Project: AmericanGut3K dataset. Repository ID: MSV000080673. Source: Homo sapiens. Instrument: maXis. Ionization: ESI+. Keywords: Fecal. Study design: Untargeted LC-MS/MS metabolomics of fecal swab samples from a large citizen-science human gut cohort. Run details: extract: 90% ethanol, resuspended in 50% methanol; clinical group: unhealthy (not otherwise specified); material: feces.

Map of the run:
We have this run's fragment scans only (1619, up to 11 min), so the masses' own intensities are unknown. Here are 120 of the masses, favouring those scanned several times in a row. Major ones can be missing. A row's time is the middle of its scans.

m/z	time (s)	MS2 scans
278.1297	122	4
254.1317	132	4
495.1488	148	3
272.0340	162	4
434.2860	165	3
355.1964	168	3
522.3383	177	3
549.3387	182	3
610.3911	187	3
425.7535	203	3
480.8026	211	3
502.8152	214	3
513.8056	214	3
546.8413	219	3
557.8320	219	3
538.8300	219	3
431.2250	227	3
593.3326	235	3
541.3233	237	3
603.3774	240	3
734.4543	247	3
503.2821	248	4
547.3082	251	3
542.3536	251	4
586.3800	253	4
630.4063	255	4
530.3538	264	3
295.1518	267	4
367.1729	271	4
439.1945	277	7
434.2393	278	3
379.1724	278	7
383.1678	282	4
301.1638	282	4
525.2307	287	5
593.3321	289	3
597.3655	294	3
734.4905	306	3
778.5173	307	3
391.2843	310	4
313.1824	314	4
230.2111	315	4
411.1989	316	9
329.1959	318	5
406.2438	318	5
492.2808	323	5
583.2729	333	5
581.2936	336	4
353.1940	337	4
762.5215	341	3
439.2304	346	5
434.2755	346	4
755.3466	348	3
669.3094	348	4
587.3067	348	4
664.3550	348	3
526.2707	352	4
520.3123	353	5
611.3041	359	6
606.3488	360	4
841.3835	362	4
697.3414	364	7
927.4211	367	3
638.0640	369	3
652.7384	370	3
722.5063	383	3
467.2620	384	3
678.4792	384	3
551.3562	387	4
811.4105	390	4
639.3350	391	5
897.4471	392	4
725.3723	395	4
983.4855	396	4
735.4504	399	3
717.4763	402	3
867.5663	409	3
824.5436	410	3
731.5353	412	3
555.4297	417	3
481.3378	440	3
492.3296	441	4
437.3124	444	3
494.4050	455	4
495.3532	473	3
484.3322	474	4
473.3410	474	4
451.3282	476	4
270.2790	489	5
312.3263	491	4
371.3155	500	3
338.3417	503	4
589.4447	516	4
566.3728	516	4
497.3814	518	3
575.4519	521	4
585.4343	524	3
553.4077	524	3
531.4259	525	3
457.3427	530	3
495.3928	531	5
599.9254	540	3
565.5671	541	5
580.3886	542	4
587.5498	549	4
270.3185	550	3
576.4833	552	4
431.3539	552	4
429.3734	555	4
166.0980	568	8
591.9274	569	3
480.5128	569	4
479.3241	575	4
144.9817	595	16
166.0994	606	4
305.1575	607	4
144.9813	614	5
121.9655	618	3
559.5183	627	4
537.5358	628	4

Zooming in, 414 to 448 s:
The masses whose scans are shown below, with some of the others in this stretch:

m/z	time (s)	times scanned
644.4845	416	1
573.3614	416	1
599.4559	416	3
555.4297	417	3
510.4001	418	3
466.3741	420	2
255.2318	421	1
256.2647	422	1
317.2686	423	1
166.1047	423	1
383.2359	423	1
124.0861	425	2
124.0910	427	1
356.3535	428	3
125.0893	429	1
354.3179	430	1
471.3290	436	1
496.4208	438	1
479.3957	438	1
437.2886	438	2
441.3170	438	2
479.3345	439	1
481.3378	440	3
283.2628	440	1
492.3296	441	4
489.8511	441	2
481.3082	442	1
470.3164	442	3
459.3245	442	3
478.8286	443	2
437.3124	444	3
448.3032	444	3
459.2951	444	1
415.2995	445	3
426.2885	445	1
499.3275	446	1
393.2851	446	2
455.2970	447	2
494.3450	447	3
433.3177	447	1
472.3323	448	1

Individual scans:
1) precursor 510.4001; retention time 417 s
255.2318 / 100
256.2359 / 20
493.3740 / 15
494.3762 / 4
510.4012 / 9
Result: [M+NH4]+ of C26H52O8; a weak lead is CCCCCCCCCCCCCC(=O)OCCOCCOCCOCCOCCOCCO or something close to it. Class: Fatty Acyls.
Fragment ions: 510.4012 precursor; 493.3740 C26H53O8+ loss of NH3; 255.2318 C16H31O2+

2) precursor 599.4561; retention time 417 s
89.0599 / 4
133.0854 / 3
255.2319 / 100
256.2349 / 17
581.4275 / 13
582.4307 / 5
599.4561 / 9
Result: Tentative composition C31H65O10+. What was isolated is the M+2 isotope of that ion.

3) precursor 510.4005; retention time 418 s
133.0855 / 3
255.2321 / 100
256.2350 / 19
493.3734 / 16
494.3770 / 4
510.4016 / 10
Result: [M+NH4]+ of C26H52O8; a weak lead is CCCCCCCCCCCCCC(=O)OCCOCCOCCOCCOCCOCCO or something close to it. Class: Fatty Acyls.
Fragment ions: 510.4016 precursor; 493.3734 C26H53O8+ loss of NH3; 255.2321 C16H31O2+

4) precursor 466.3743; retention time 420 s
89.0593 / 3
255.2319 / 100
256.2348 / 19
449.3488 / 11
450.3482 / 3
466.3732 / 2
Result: [M+NH4]+ of C24H48O7; a weak lead is CCCCCCCCCCCCCC(=O)OCCOCCOCCOCCOCCO or something close to it. Class: Fatty Acyls.
Fragment ions: 466.3732 precursor; 449.3488 C24H49O7+ loss of NH3; 255.2319 C16H31O2+

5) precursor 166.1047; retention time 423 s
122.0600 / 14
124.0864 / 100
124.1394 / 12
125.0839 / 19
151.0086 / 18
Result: Not annotated.

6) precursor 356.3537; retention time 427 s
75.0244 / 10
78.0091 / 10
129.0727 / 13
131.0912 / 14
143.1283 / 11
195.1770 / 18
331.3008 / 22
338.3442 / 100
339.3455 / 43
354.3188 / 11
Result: The ion is C22H46NO2+. A better scan would help confirm this. Much of the strong signal is not assigned to this ion.

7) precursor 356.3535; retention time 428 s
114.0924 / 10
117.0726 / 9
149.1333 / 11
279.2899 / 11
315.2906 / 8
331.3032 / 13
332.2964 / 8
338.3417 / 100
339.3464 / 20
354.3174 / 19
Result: C22H46NO2+; most likely C22H45NO2 as [M+H]+. No structure assigned.
Fragment ions: 338.3417 C22H44NO+ loss of H2O

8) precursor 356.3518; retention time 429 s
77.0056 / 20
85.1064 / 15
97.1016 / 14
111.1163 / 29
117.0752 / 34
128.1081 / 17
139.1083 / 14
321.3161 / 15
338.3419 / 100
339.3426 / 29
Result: The ion is C22H46NO2+.

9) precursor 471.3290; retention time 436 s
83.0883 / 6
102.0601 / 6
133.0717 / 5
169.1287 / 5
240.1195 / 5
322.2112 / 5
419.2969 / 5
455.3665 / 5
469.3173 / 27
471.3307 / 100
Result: The ion is C24H48NaO7+. Another ion of the same compound would help confirm this.

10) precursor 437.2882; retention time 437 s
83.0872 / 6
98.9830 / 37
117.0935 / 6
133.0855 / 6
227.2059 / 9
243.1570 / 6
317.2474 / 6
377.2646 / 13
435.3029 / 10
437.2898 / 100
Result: Neutral losses: C2H4O2 to 377.2646.

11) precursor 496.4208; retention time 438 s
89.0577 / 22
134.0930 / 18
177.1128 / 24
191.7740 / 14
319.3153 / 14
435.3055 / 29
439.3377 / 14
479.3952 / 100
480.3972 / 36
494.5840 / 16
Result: Tentative composition C26H58NO7+. A better scan would help confirm this.

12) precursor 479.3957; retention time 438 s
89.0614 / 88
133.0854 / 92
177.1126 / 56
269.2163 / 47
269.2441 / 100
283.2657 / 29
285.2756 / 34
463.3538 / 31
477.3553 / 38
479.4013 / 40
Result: Tentative composition C26H55O7+.

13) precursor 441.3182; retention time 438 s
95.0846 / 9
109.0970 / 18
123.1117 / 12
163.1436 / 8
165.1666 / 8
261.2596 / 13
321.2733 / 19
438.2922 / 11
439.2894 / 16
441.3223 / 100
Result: Tentative composition C25H45O6+. A better scan would help confirm this.

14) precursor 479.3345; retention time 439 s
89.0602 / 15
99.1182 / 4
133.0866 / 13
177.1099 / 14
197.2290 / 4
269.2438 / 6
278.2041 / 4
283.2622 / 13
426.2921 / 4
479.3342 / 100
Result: Tentative composition C28H47O6+. A better scan would help confirm this.

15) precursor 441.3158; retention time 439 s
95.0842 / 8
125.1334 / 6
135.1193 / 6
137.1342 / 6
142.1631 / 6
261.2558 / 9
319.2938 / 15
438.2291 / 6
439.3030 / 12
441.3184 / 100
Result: Not annotated.

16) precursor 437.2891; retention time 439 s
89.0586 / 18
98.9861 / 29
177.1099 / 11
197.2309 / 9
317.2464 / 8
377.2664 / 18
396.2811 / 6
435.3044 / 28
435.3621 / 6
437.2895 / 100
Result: Tentative composition C25H41O6+. A better scan would help confirm this.

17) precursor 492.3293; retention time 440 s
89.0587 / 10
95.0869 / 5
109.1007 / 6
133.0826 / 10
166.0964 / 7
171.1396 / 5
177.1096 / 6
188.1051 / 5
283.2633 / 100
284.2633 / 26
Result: Tentative composition C28H46NO6+. A better scan would help confirm this.
Fragment ions: 283.2633 C18H35O2+; 109.1007 C8H13+

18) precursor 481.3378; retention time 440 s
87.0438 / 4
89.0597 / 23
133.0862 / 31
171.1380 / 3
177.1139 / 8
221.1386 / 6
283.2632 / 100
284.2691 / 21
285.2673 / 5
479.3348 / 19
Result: Fragments with one fitting formula: 89.0597 C4H9O2+. Possible markers: 89.0597 (polyethylene glycol unit).

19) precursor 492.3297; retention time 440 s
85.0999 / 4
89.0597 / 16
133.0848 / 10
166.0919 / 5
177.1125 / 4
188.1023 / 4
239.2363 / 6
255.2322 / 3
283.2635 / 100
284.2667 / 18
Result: Tentative composition C28H46NO6+. A better scan would help confirm this.
Fragment ions: 283.2635 C18H35O2+; 239.2363 C16H31O+

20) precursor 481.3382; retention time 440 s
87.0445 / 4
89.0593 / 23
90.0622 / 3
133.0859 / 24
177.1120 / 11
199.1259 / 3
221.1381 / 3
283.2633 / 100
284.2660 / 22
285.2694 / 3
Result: Fragments with one fitting formula: 89.0593 C4H9O2+. Possible markers: 89.0593 (polyethylene glycol unit).

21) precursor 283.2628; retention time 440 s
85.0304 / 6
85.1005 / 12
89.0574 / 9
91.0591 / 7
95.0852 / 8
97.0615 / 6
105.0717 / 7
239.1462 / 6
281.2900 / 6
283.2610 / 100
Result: C18H35O2+; most likely C18H34O2 as [M+H]+. No structure assigned.

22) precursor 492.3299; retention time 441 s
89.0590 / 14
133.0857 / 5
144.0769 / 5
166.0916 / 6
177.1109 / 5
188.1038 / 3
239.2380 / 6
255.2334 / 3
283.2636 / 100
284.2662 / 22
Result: Tentative composition C28H46NO6+. A better scan would help confirm this.
Fragment ions: 283.2636 C18H35O2+; 239.2380 C16H31O+

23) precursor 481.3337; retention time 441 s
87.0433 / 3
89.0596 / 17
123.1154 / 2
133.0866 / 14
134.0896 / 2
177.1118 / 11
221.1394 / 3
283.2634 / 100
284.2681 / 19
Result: Fragments with one fitting formula: 89.0596 C4H9O2+. Possible markers: 89.0596 (polyethylene glycol unit).

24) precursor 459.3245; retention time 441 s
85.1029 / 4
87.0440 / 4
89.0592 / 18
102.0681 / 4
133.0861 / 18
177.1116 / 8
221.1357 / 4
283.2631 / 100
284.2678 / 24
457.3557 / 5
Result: Tentative composition C27H43N2O4+. A better scan would help confirm this.
Fragment ions: 283.2631 C18H35O2+ loss of C9H8N2O2

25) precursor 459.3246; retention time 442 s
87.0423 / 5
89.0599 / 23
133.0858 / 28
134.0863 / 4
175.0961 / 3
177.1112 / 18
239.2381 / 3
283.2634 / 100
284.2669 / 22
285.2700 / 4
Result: Tentative composition C27H43N2O4+. A better scan would help confirm this.
Fragment ions: 283.2634 C18H35O2+ loss of C9H8N2O2

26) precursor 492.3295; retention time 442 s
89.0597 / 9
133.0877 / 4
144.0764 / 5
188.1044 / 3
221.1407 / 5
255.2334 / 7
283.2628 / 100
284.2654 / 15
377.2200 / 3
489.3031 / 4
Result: Tentative composition C28H46NO6+. A better scan would help confirm this.
Fragment ions: 283.2628 C18H35O2+

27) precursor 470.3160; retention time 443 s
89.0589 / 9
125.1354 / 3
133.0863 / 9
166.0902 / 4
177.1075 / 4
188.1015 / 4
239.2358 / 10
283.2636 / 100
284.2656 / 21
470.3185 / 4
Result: Fragments with one fitting formula: 89.0589 C4H9O2+.

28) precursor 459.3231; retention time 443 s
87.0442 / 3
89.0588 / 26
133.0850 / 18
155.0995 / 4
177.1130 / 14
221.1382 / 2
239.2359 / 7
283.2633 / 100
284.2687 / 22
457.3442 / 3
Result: Tentative composition C27H43N2O4+. A better scan would help confirm this.
Fragment ions: 283.2633 C18H35O2+ loss of C9H8N2O2; 239.2359 C16H31O+

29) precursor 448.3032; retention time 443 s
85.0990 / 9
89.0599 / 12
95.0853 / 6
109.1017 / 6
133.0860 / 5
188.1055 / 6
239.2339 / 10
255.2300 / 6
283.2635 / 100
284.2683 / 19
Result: Tentative composition C26H42NO5+. A better scan would help confirm this.
Fragment ions: 283.2635 C18H35O2+ loss of C8H7NO3; 255.2300 C16H31O2+ loss of C10H11NO3; 188.1055 C12H14NO+; 109.1017 C8H13+; 95.0853 C7H11+

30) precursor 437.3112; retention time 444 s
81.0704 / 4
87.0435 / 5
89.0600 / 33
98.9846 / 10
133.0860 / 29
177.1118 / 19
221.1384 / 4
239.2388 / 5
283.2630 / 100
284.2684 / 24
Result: Candidate ion formulas, none certain: C22H45O8+, score 0.59. The first would be C22H44O8 as [M+H]+. Under C22H45O8+: assigned ions: 283.2630 C18H35O2+, 221.1384 C10H21O5+, 89.0600 C4H9O2+, 87.0435 C4H7O2+.

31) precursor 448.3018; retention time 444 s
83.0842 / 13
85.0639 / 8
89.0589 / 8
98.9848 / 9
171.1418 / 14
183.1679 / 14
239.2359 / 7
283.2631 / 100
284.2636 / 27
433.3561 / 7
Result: Fragments with one fitting formula: 89.0589 C4H9O2+.

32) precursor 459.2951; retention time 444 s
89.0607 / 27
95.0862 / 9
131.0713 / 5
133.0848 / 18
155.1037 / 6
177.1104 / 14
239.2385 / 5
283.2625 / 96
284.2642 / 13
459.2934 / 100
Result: Tentative composition C24H43O8+. A better scan would help confirm this.
Fragment ions: 459.2934 precursor; 283.2625 C18H35O2+ loss of C6H8O6; 95.0862 C7H11+

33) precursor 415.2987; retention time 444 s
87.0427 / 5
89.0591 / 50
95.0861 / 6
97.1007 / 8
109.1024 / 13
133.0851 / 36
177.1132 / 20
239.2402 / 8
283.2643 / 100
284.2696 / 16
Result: Fragments with one fitting formula: 97.1007 C7H13+, 95.0861 C7H11+, 89.0591 C4H9O2+. Possible markers: 89.0591 (polyethylene glycol unit).

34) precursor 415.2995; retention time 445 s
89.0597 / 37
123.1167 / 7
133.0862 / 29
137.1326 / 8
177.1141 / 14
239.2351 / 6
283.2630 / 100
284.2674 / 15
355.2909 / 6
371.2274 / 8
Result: Fragments with one fitting formula: 137.1326 C10H17+, 123.1167 C9H15+, 89.0597 C4H9O2+. Possible markers: 89.0597 (polyethylene glycol unit).

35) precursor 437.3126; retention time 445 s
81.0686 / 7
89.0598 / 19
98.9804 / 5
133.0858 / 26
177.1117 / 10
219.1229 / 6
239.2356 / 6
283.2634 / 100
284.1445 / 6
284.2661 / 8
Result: Fragments with one fitting formula: 89.0598 C4H9O2+. Possible markers: 89.0598 (polyethylene glycol unit). Candidate ion formulas, none certain: C22H45O8+, score 0.13.

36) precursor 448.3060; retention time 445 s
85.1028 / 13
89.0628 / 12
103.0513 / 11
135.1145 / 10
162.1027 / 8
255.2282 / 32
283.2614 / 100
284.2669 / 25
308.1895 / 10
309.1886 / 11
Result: Tentative composition C26H42NO5+. A better scan would help confirm this. Much of the strong signal is not assigned to this ion.

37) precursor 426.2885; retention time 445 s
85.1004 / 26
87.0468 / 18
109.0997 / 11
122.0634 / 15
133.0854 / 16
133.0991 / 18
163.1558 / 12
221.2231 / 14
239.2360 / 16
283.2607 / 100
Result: Fragments with one fitting formula: 163.1558 C6H19N4O+, 85.1004 C6H13+.

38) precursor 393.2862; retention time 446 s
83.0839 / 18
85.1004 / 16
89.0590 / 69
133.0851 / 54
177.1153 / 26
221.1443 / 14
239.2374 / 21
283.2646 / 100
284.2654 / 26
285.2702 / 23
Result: Fragments with one fitting formula: 89.0590 C4H9O2+, 85.1004 C6H13+. Possible markers: 89.0590 (polyethylene glycol unit).

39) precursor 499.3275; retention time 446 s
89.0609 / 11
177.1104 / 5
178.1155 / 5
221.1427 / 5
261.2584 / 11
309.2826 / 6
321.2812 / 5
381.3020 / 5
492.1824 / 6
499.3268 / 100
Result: Unknown.

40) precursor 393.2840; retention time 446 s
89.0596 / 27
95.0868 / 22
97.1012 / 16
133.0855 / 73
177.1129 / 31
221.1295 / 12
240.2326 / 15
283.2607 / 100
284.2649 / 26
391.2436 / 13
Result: Fragments with one fitting formula: 97.1012 C7H13+, 89.0596 C4H9O2+. Possible markers: 89.0596 (polyethylene glycol unit).

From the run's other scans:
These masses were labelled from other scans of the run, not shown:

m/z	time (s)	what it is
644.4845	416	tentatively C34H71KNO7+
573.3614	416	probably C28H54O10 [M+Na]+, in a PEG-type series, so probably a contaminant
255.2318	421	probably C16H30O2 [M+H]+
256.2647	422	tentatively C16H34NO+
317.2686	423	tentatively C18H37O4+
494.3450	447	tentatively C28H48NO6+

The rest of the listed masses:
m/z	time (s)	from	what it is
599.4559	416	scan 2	perhaps an isotope peak of C31H65O10+
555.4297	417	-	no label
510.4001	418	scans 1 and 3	tentatively CCCCCCCCCCCCCC(=O)OCCOCCOCCOCCOCCOCCO or an isomer, C26H52O8 [M+NH4]+, usually a lab contaminant
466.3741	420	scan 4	tentatively CCCCCCCCCCCCCC(=O)OCCOCCOCCOCCOCCO or an isomer, C24H48O7 [M+NH4]+, usually a lab contaminant
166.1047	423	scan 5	no label
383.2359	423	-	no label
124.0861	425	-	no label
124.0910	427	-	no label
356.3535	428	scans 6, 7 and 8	probably C22H45NO2 [M+H]+
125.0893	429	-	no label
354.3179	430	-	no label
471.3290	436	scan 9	probably C24H48NaO7+
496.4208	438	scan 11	tentatively C26H58NO7+
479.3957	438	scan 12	tentatively C26H55O7+
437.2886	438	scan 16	tentatively C25H41O6+
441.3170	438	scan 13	tentatively C25H45O6+
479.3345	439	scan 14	tentatively C28H47O6+
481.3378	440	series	probably a PEG-type polymer or detergent, one of a series with steps of C2H4O
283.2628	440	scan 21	probably C18H34O2 [M+H]+
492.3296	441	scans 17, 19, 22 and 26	tentatively C28H46NO6+
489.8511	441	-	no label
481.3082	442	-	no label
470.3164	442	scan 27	no label
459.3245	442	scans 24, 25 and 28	tentatively C27H43N2O4+
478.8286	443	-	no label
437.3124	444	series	probably a PEG-type polymer or detergent, one of a series with steps of C2H4O
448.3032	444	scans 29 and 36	tentatively C26H42NO5+
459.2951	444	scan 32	tentatively C24H43O8+
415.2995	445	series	probably a PEG-type polymer or detergent, one of a series with steps of C2H4O
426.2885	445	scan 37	no label
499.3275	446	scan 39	no label
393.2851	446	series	probably a PEG-type polymer or detergent, one of a series with steps of C2H4O
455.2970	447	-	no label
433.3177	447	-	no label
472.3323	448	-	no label